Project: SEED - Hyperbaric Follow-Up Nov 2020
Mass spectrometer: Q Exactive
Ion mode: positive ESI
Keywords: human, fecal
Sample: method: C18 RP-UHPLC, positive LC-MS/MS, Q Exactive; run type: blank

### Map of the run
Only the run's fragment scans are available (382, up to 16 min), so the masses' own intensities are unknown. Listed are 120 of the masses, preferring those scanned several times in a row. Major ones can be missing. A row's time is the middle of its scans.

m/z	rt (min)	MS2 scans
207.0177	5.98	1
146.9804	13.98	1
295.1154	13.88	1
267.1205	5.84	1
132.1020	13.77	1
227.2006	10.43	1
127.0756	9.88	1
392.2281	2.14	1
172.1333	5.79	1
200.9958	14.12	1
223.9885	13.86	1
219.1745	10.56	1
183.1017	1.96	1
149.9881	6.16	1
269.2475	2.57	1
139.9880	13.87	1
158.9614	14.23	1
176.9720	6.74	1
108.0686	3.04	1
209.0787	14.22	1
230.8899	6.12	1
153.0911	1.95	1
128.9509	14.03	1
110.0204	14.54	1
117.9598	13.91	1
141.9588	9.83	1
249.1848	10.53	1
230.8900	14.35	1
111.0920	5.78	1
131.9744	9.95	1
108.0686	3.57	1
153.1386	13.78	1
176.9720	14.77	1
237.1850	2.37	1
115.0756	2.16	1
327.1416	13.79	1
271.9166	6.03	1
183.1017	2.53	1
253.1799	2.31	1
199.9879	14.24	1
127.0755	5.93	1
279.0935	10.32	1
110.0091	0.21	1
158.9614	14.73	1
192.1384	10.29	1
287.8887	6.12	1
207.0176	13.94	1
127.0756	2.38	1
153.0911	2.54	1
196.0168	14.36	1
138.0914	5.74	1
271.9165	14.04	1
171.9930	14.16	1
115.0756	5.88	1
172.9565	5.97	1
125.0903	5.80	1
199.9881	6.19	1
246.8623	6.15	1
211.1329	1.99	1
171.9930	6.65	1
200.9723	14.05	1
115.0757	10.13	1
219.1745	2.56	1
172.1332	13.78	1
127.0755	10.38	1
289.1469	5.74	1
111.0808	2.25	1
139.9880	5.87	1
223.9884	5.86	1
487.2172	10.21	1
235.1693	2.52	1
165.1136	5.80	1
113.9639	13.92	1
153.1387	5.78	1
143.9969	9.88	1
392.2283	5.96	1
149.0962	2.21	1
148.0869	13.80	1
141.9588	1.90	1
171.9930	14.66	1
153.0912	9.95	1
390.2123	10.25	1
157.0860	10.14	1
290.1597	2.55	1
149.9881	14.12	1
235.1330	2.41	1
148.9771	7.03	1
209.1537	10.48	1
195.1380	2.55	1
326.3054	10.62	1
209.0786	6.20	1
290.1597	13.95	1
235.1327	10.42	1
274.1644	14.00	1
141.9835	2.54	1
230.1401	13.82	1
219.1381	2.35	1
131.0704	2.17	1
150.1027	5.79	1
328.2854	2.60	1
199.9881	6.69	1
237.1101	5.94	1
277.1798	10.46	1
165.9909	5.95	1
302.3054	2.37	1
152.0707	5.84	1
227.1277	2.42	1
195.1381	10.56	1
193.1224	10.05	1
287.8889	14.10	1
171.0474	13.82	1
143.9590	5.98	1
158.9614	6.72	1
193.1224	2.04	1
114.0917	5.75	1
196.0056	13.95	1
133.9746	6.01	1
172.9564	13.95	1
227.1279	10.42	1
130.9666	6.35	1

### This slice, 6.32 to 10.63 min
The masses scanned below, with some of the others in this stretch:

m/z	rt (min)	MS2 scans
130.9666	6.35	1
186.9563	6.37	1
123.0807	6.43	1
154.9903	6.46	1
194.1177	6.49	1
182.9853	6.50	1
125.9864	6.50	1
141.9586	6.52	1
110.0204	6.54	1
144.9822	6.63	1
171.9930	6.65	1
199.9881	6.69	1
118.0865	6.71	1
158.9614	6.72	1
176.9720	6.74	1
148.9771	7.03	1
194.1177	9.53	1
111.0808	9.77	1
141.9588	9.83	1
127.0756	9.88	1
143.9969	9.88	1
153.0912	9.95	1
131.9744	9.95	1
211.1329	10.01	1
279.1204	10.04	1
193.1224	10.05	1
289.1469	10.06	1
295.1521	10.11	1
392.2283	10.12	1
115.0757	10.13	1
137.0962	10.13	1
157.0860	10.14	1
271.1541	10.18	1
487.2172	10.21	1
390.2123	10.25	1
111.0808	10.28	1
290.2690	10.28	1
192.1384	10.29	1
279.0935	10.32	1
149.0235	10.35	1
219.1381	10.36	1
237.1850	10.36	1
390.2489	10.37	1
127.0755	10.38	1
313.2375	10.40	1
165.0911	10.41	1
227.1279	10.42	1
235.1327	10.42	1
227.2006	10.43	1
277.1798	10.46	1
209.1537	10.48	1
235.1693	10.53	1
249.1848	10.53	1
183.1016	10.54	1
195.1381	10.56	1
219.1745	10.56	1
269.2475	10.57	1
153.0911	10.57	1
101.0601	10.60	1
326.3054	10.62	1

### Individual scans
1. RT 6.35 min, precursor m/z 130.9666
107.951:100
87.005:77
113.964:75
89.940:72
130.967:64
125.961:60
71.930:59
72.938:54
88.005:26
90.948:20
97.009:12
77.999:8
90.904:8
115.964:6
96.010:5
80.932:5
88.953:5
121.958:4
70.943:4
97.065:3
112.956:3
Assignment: Probably not a sample metabolite as such: iron adduct ion, FeC2H5NO2+.

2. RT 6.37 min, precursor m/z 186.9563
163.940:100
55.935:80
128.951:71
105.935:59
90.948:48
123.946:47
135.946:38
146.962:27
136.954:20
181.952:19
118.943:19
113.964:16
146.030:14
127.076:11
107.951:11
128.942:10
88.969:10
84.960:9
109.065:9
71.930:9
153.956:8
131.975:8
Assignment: Likely inorganic or metal-containing ion.

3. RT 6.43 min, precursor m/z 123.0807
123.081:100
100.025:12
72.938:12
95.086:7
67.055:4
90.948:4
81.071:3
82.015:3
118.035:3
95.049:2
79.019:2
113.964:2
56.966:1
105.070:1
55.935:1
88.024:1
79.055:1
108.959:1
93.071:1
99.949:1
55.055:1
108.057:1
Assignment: Likely formula C8H10O ([M+H]+, ion C8H11O+).

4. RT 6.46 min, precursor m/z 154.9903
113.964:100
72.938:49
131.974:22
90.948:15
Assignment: Likely inorganic or metal-containing ion.

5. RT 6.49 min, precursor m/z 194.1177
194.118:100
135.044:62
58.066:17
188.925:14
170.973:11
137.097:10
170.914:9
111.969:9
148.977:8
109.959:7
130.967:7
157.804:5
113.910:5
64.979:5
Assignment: [M]+ of C11H16NO2; a weak lead is (4-carboxyphenyl)methyl-trimethylazanium, C[N+](C)(C)Cc1ccc(C(=O)O)cc1 or something close to it.
Ranked candidates for C11H16NO2 [M]+: 37% (4-carboxyphenyl)methyl-trimethylazanium, C[N+](C)(C)Cc1ccc(C(=O)O)cc1 | 3% (3-carboxyphenyl)methyl-trimethylazanium, C[N+](C)(C)Cc1cccc(C(=O)O)c1 | 60% none of these
Annotated peaks: m/z 58.066 C3H8N+ (C8H8O2 lost) | m/z 135.044 C8H7O2+ (C3H9N lost) | m/z 137.097 C9H13O+ (C2H3NO lost) | m/z 194.118 C11H16NO2+ precursor

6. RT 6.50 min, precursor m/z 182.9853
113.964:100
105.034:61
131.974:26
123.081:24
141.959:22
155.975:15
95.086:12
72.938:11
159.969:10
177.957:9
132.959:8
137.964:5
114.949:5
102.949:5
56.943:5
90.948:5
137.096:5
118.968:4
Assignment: Probably not a sample metabolite as such: iron adduct ion, FeC5H7N2O2+.

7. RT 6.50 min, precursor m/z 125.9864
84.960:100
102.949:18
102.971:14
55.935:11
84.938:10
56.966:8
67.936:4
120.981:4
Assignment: Likely inorganic or metal-containing ion.

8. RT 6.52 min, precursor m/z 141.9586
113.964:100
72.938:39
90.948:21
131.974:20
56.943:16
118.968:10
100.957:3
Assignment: Likely inorganic or metal-containing ion.

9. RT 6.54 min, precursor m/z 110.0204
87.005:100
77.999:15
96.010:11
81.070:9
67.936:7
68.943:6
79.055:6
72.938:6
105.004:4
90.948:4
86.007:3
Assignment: No annotation.

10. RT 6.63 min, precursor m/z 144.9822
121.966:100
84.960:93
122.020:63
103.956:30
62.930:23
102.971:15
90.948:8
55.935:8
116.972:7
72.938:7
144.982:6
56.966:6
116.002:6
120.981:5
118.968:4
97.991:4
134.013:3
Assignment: Likely inorganic or metal-containing ion.

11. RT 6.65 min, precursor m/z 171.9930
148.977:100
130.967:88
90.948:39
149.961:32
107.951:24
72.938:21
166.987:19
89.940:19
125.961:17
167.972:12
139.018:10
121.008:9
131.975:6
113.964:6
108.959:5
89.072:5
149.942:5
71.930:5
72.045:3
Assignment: Likely inorganic or metal-containing ion.

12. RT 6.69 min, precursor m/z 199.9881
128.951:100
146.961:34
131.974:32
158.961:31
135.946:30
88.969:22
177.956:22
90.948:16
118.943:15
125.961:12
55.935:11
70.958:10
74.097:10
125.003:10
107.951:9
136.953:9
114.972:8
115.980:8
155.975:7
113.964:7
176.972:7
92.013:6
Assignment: Likely inorganic or metal-containing ion.

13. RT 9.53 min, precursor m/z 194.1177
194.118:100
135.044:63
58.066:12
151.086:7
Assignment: Likely formula C11H15NO2 ([M+H]+, ion C11H16NO2+).
Ranked candidates for C11H15NO2 [M+H]+: 11% 1,3-Benzodioxolylbutanamine, CCC(N)Cc1ccc2c(c1)OCO2 | 5% CNC(C)Cc1cccc(C(=O)O)c1 (in silico) | 4% 4-[[ethyl(methyl)amino]methyl]benzoic acid, CCN(C)Cc1ccc(C(=O)O)cc1 | 80% none of these
Annotated peaks: m/z 58.066 C3H8N+ (C8H8O2 lost) | m/z 135.044 C8H7O2+ (C3H9N lost) | m/z 194.118 C11H16NO2+ precursor

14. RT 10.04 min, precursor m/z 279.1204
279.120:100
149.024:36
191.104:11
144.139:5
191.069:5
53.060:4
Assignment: Best ion formula, uncertain: C13H20NaO5+.
Ranked candidates for C13H20O5 [M+Na]+: 9% 2-[2-[2-(4-methoxyphenoxy)ethoxy]ethoxy]ethanol, COc1ccc(OCCOCCOCCO)cc1 | 4% CCOC(=O)CCC1(C(=O)OCC)CCCC1=O | 87% none of these
Annotated peaks: m/z 149.024 C8H5O3+ | m/z 191.069 C9H12NaO3+ (C4H8O2 lost) | m/z 191.104 C10H16NaO2+ (C3H4O3 lost) | m/z 279.120 C13H20NaO5+ precursor

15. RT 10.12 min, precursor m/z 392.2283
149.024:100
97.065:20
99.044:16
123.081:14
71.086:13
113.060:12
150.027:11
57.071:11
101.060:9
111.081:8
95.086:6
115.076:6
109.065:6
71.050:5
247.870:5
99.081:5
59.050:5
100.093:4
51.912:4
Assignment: Likely formula C18H30O8 ([M+NH4]+, ion C18H34NO8+).
Annotated peaks: m/z 57.071 C4H9+ | m/z 59.050 C3H7O+ | m/z 71.050 C4H7O+ | m/z 71.086 C5H11+ | m/z 95.086 C7H11+ | m/z 97.065 C6H9O+ | m/z 99.044 C5H7O2+ | m/z 99.081 C6H11O+ | m/z 101.060 C5H9O2+ | m/z 109.065 C7H9O+ | m/z 111.081 C7H11O+ | m/z 113.060 C6H9O2+ | m/z 115.076 C6H11O2+ | m/z 123.081 C8H11O+ | m/z 149.024 C8H5O3+

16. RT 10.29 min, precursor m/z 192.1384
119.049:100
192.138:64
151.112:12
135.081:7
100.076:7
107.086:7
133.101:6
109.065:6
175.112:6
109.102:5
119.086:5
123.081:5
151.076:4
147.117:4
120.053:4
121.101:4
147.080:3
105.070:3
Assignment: Composition C12H18NO+; not identified further.
Annotated peaks: m/z 100.076 C5H10NO+ (C7H8 lost) | m/z 107.086 C8H11+ (C4H7NO lost) | m/z 109.065 C7H9O+ (C5H9N lost) | m/z 109.102 C8H13+ (C4H5NO lost) | m/z 119.049 C8H7O+ (C4H11N lost) | m/z 119.086 C9H11+ (C3H7NO lost) | m/z 121.101 C9H13+ (C3H5NO lost) | m/z 123.081 C8H11O+ (C4H7N lost) | m/z 133.101 C10H13+ (C2H5NO lost) | m/z 135.081 C9H11O+ (C3H7N lost) | m/z 147.117 C11H15+ (CH3NO lost) | m/z 151.112 C10H15O+ (C2H3N lost) | m/z 175.112 C12H15O+ (NH3 lost) | m/z 192.138 C12H18NO+ precursor

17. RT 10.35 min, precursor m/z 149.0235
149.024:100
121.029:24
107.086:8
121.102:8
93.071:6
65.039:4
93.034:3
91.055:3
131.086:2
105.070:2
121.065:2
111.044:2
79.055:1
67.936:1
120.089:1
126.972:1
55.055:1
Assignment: Composition C8H5O3+; not identified further.
Annotated peaks: m/z 65.039 C5H5+ (C3O3 lost) | m/z 93.034 C6H5O+ (C2O2 lost) | m/z 121.029 C7H5O2+ (CO lost) | m/z 149.024 C8H5O3+ precursor

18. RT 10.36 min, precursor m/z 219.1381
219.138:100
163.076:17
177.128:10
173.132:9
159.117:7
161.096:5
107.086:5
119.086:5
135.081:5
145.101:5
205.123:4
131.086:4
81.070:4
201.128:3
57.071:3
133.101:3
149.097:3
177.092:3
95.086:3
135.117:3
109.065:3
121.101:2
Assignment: Composition C14H19O2+; not identified further.
Annotated peaks: m/z 57.071 C4H9+ (C10H10O2 lost) | m/z 81.070 C6H9+ (C8H10O2 lost) | m/z 95.086 C7H11+ (C7H8O2 lost) | m/z 107.086 C8H11+ (C6H8O2 lost) | m/z 109.065 C7H9O+ (C7H10O lost) | m/z 119.086 C9H11+ (C5H8O2 lost) | m/z 121.101 C9H13+ (C5H6O2 lost) | m/z 131.086 C10H11+ (C4H8O2 lost) | m/z 133.101 C10H13+ (C4H6O2 lost) | m/z 135.081 C9H11O+ (C5H8O lost) | m/z 135.117 C10H15+ (C4H4O2 lost) | m/z 145.101 C11H13+ (C3H6O2 lost) | m/z 149.097 C10H13O+ (C4H6O lost) | m/z 159.117 C12H15+ (C2H4O2 lost) | m/z 161.096 C11H13O+ (C3H6O lost) | m/z 163.076 C10H11O2+ (C4H8 lost) | m/z 173.132 C13H17+ (CH2O2 lost) | m/z 177.092 C11H13O2+ (C3H6 lost) | m/z 177.128 C12H17O+ (C2H2O lost) | m/z 201.128 C14H17O+ (H2O lost) | m/z 205.123 C13H17O2+ (CH2 lost) | m/z 219.138 C14H19O2+ precursor

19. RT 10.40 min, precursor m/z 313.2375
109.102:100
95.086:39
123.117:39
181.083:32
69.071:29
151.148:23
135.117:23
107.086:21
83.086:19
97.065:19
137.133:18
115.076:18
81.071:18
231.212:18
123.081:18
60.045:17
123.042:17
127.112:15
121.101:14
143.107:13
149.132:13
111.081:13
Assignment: Composition C18H33O4+; not identified further.
Annotated peaks: m/z 69.071 C5H9+ | m/z 81.071 C6H9+ | m/z 83.086 C6H11+ | m/z 95.086 C7H11+ | m/z 97.065 C6H9O+ | m/z 107.086 C8H11+ | m/z 109.102 C8H13+ | m/z 111.081 C7H11O+ | m/z 115.076 C6H11O2+ (C12H22O2 lost) | m/z 121.101 C9H13+ (C9H20O4 lost) | m/z 123.081 C8H11O+ (C10H22O3 lost) | m/z 123.117 C9H15+ (C9H18O4 lost) | m/z 127.112 C8H15O+ (C10H18O3 lost) | m/z 135.117 C10H15+ (C8H18O4 lost) | m/z 137.133 C10H17+ (C8H16O4 lost) | m/z 143.107 C8H15O2+ (C10H18O2 lost) | m/z 149.132 C11H17+ (C7H16O4 lost) | m/z 151.148 C11H19+ (C7H14O4 lost) | m/z 231.212 C17H27+

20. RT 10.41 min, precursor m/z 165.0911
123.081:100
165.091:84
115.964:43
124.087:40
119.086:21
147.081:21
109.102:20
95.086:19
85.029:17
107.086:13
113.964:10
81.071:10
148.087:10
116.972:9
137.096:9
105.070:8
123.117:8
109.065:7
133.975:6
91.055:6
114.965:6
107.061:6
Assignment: Composition C10H13O2+; not identified further.
Annotated peaks: m/z 81.071 C6H9+ (C4H4O2 lost) | m/z 85.029 C4H5O2+ (C6H8 lost) | m/z 91.055 C7H7+ (C3H6O2 lost) | m/z 95.086 C7H11+ (C3H2O2 lost) | m/z 105.070 C8H9+ (C2H4O2 lost) | m/z 107.086 C8H11+ (C2H2O2 lost) | m/z 109.065 C7H9O+ (C3H4O lost) | m/z 109.102 C8H13+ (C2O2 lost) | m/z 119.086 C9H11+ (CH2O2 lost) | m/z 123.081 C8H11O+ (C2H2O lost) | m/z 137.096 C9H13O+ (CO lost) | m/z 147.081 C10H11O+ (H2O lost) | m/z 165.091 C10H13O2+ precursor

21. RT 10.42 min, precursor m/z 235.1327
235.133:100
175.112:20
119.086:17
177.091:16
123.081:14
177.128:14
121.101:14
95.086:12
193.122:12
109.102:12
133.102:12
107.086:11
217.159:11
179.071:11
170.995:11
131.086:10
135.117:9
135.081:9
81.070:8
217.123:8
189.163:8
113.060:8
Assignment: Likely formula C14H18O3 ([M+H]+, ion C14H19O3+).
Annotated peaks: m/z 81.070 C6H9+ (C8H10O3 lost) | m/z 95.086 C7H11+ (C7H8O3 lost) | m/z 107.086 C8H11+ (C6H8O3 lost) | m/z 109.102 C8H13+ (C6H6O3 lost) | m/z 113.060 C6H9O2+ (C8H10O lost) | m/z 119.086 C9H11+ (C5H8O3 lost) | m/z 121.101 C9H13+ (C5H6O3 lost) | m/z 123.081 C8H11O+ (C6H8O2 lost) | m/z 131.086 C10H11+ (C4H8O3 lost) | m/z 133.102 C10H13+ (C4H6O3 lost) | m/z 135.081 C9H11O+ (C5H8O2 lost) | m/z 135.117 C10H15+ (C4H4O3 lost) | m/z 175.112 C12H15O+ (C2H4O2 lost) | m/z 177.091 C11H13O2+ (C3H6O lost) | m/z 177.128 C12H17O+ (C2H2O2 lost) | m/z 179.071 C10H11O3+ (C4H8 lost) | m/z 193.122 C12H17O2+ (C2H2O lost) | m/z 217.123 C14H17O2+ (H2O lost) | m/z 235.133 C14H19O3+ precursor

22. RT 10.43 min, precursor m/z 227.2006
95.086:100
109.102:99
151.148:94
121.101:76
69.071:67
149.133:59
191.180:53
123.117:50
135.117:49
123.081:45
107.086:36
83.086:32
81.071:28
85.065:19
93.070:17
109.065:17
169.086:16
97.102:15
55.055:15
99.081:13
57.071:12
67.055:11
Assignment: Likely formula C14H26O2 ([M+H]+, ion C14H27O2+).
Annotated peaks: m/z 55.055 C4H7+ (C10H20O2 lost) | m/z 57.071 C4H9+ (C10H18O2 lost) | m/z 67.055 C5H7+ (C9H20O2 lost) | m/z 69.071 C5H9+ (C9H18O2 lost) | m/z 81.071 C6H9+ (C8H18O2 lost) | m/z 83.086 C6H11+ (C8H16O2 lost) | m/z 85.065 C5H9O+ (C9H18O lost) | m/z 93.070 C7H9+ | m/z 95.086 C7H11+ (C7H16O2 lost) | m/z 97.102 C7H13+ (C7H14O2 lost) | m/z 99.081 C6H11O+ (C8H16O lost) | m/z 107.086 C8H11+ | m/z 109.065 C7H9O+ | m/z 109.102 C8H13+ (C6H14O2 lost) | m/z 121.101 C9H13+ | m/z 123.081 C8H11O+ | m/z 123.117 C9H15+ (C5H12O2 lost) | m/z 149.133 C11H17+ | m/z 151.148 C11H19+ (C3H8O2 lost) | m/z 191.180 C14H23+ (2 H2O lost)

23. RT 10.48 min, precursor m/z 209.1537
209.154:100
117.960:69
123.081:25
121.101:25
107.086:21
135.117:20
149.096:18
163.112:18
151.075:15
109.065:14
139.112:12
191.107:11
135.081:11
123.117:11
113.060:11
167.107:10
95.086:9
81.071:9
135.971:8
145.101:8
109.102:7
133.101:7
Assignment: Composition C13H21O2+; not identified further.
Ranked candidates for C13H20O2 [M+H]+: 12% CC(=O)C=CC12OC1(C)CCCC2(C)C | 88% none of these
Annotated peaks: m/z 81.071 C6H9+ (C7H12O2 lost) | m/z 95.086 C7H11+ (C6H10O2 lost) | m/z 107.086 C8H11+ (C5H10O2 lost) | m/z 109.065 C7H9O+ (C6H12O lost) | m/z 109.102 C8H13+ (C5H8O2 lost) | m/z 113.060 C6H9O2+ (C7H12 lost) | m/z 121.101 C9H13+ (C4H8O2 lost) | m/z 123.081 C8H11O+ (C5H10O lost) | m/z 123.117 C9H15+ (C4H6O2 lost) | m/z 133.101 C10H13+ (C3H8O2 lost) | m/z 135.081 C9H11O+ (C4H10O lost) | m/z 135.117 C10H15+ (C3H6O2 lost) | m/z 139.112 C9H15O+ (C4H6O lost) | m/z 145.101 C11H13+ | m/z 149.096 C10H13O+ (C3H8O lost) | m/z 151.075 C9H11O2+ (C4H10 lost) | m/z 163.112 C11H15O+ (C2H6O lost) | m/z 167.107 C10H15O2+ (C3H6 lost) | m/z 209.154 C13H21O2+ precursor

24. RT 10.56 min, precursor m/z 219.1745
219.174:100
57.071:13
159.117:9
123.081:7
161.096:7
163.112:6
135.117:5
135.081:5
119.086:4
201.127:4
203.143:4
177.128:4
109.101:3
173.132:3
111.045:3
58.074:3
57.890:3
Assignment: Composition C15H23O+; not identified further.
Ranked candidates for C15H22O [M+H]+: 32% 3,5-Di-tert-butylbenzaldehyde, CC(C)(C)c1cc(C=O)cc(C(C)(C)C)c1 | 68% none of these
Annotated peaks: m/z 57.071 C4H9+ (C11H14O lost) | m/z 109.101 C8H13+ (C7H10O lost) | m/z 119.086 C9H11+ (C6H12O lost) | m/z 123.081 C8H11O+ (C7H12 lost) | m/z 135.081 C9H11O+ (C6H12 lost) | m/z 135.117 C10H15+ (C5H8O lost) | m/z 159.117 C12H15+ (C3H8O lost) | m/z 161.096 C11H13O+ (C4H10 lost) | m/z 163.112 C11H15O+ (C4H8 lost) | m/z 173.132 C13H17+ (C2H6O lost) | m/z 177.128 C12H17O+ (C3H6 lost) | m/z 203.143 C14H19O+ (CH4 lost) | m/z 219.174 C15H23O+ precursor

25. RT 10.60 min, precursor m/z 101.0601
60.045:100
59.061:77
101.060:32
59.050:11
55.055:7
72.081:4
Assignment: Best ion formula, uncertain: C5H9O2+. May be an in-source fragment. Some main peaks are unassigned, so the spectrum may be mixed.

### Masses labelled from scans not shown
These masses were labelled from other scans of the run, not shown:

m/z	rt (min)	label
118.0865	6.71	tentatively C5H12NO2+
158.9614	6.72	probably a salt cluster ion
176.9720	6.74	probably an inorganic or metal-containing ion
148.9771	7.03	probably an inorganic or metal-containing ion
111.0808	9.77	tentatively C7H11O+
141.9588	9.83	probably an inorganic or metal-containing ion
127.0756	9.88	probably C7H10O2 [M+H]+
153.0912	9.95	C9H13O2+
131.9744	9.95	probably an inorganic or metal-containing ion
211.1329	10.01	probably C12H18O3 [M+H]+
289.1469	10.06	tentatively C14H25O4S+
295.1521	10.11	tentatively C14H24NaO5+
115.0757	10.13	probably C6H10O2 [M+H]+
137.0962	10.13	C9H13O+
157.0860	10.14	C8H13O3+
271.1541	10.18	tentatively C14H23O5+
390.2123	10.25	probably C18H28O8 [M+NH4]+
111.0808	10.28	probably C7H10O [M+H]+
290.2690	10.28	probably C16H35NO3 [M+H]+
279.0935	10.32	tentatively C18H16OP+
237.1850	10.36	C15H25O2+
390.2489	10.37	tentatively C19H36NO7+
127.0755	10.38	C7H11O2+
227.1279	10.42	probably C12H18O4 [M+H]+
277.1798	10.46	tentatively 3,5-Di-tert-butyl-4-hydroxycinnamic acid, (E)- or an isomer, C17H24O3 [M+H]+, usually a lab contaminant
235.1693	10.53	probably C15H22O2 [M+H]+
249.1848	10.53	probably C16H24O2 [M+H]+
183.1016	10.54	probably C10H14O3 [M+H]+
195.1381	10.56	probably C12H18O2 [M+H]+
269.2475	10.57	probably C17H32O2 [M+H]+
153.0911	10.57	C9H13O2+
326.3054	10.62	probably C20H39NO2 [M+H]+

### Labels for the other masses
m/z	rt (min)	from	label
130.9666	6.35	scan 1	probably an iron adduct ion
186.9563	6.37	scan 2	probably an inorganic or metal-containing ion
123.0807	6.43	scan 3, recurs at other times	probably C8H10O [M+H]+ (perhaps background, or a peak's tail)
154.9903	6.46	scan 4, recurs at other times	probably an inorganic or metal-containing ion (perhaps background, or a peak's tail)
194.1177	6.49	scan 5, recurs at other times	tentatively (4-carboxyphenyl)methyl-trimethylazanium or an isomer, C11H16NO2 [M]+, usually a lab contaminant (perhaps background, or a peak's tail)
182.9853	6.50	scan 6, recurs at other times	probably an iron adduct ion (perhaps background, or a peak's tail)
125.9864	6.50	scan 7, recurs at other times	probably an inorganic or metal-containing ion (perhaps background, or a peak's tail)
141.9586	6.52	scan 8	probably an inorganic or metal-containing ion
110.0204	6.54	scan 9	not assigned
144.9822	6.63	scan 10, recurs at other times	probably an inorganic or metal-containing ion (perhaps background, or a peak's tail)
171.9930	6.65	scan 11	probably an inorganic or metal-containing ion
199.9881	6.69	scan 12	probably an inorganic or metal-containing ion
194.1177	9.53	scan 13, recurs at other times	probably C11H15NO2 [M+H]+ (perhaps background, or a peak's tail)
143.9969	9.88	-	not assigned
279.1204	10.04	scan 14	tentatively C13H20NaO5+
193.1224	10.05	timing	probably [M+H-H2O]+ of the molecule that gives 211.1329 (C12H18O3)
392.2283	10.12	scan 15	probably C18H30O8 [M+NH4]+
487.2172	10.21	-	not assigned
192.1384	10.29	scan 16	C12H18NO+
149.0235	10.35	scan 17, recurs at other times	C8H5O3+ (perhaps background, or a peak's tail)
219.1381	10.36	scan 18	C14H19O2+
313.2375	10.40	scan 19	C18H33O4+
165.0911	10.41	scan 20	C10H13O2+
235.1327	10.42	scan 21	probably C14H18O3 [M+H]+
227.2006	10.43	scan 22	probably C14H26O2 [M+H]+
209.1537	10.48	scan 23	C13H21O2+
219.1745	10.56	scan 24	C15H23O+
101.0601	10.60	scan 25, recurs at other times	tentatively C5H9O2+ (the spectrum may be mixed) (perhaps background, or a peak's tail)

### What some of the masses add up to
- At 10.01 min, 2 masses probably come from one molecule, C12H18O3: 211.1329 [M+H]+ and 193.1224 [M+H-H2O]+.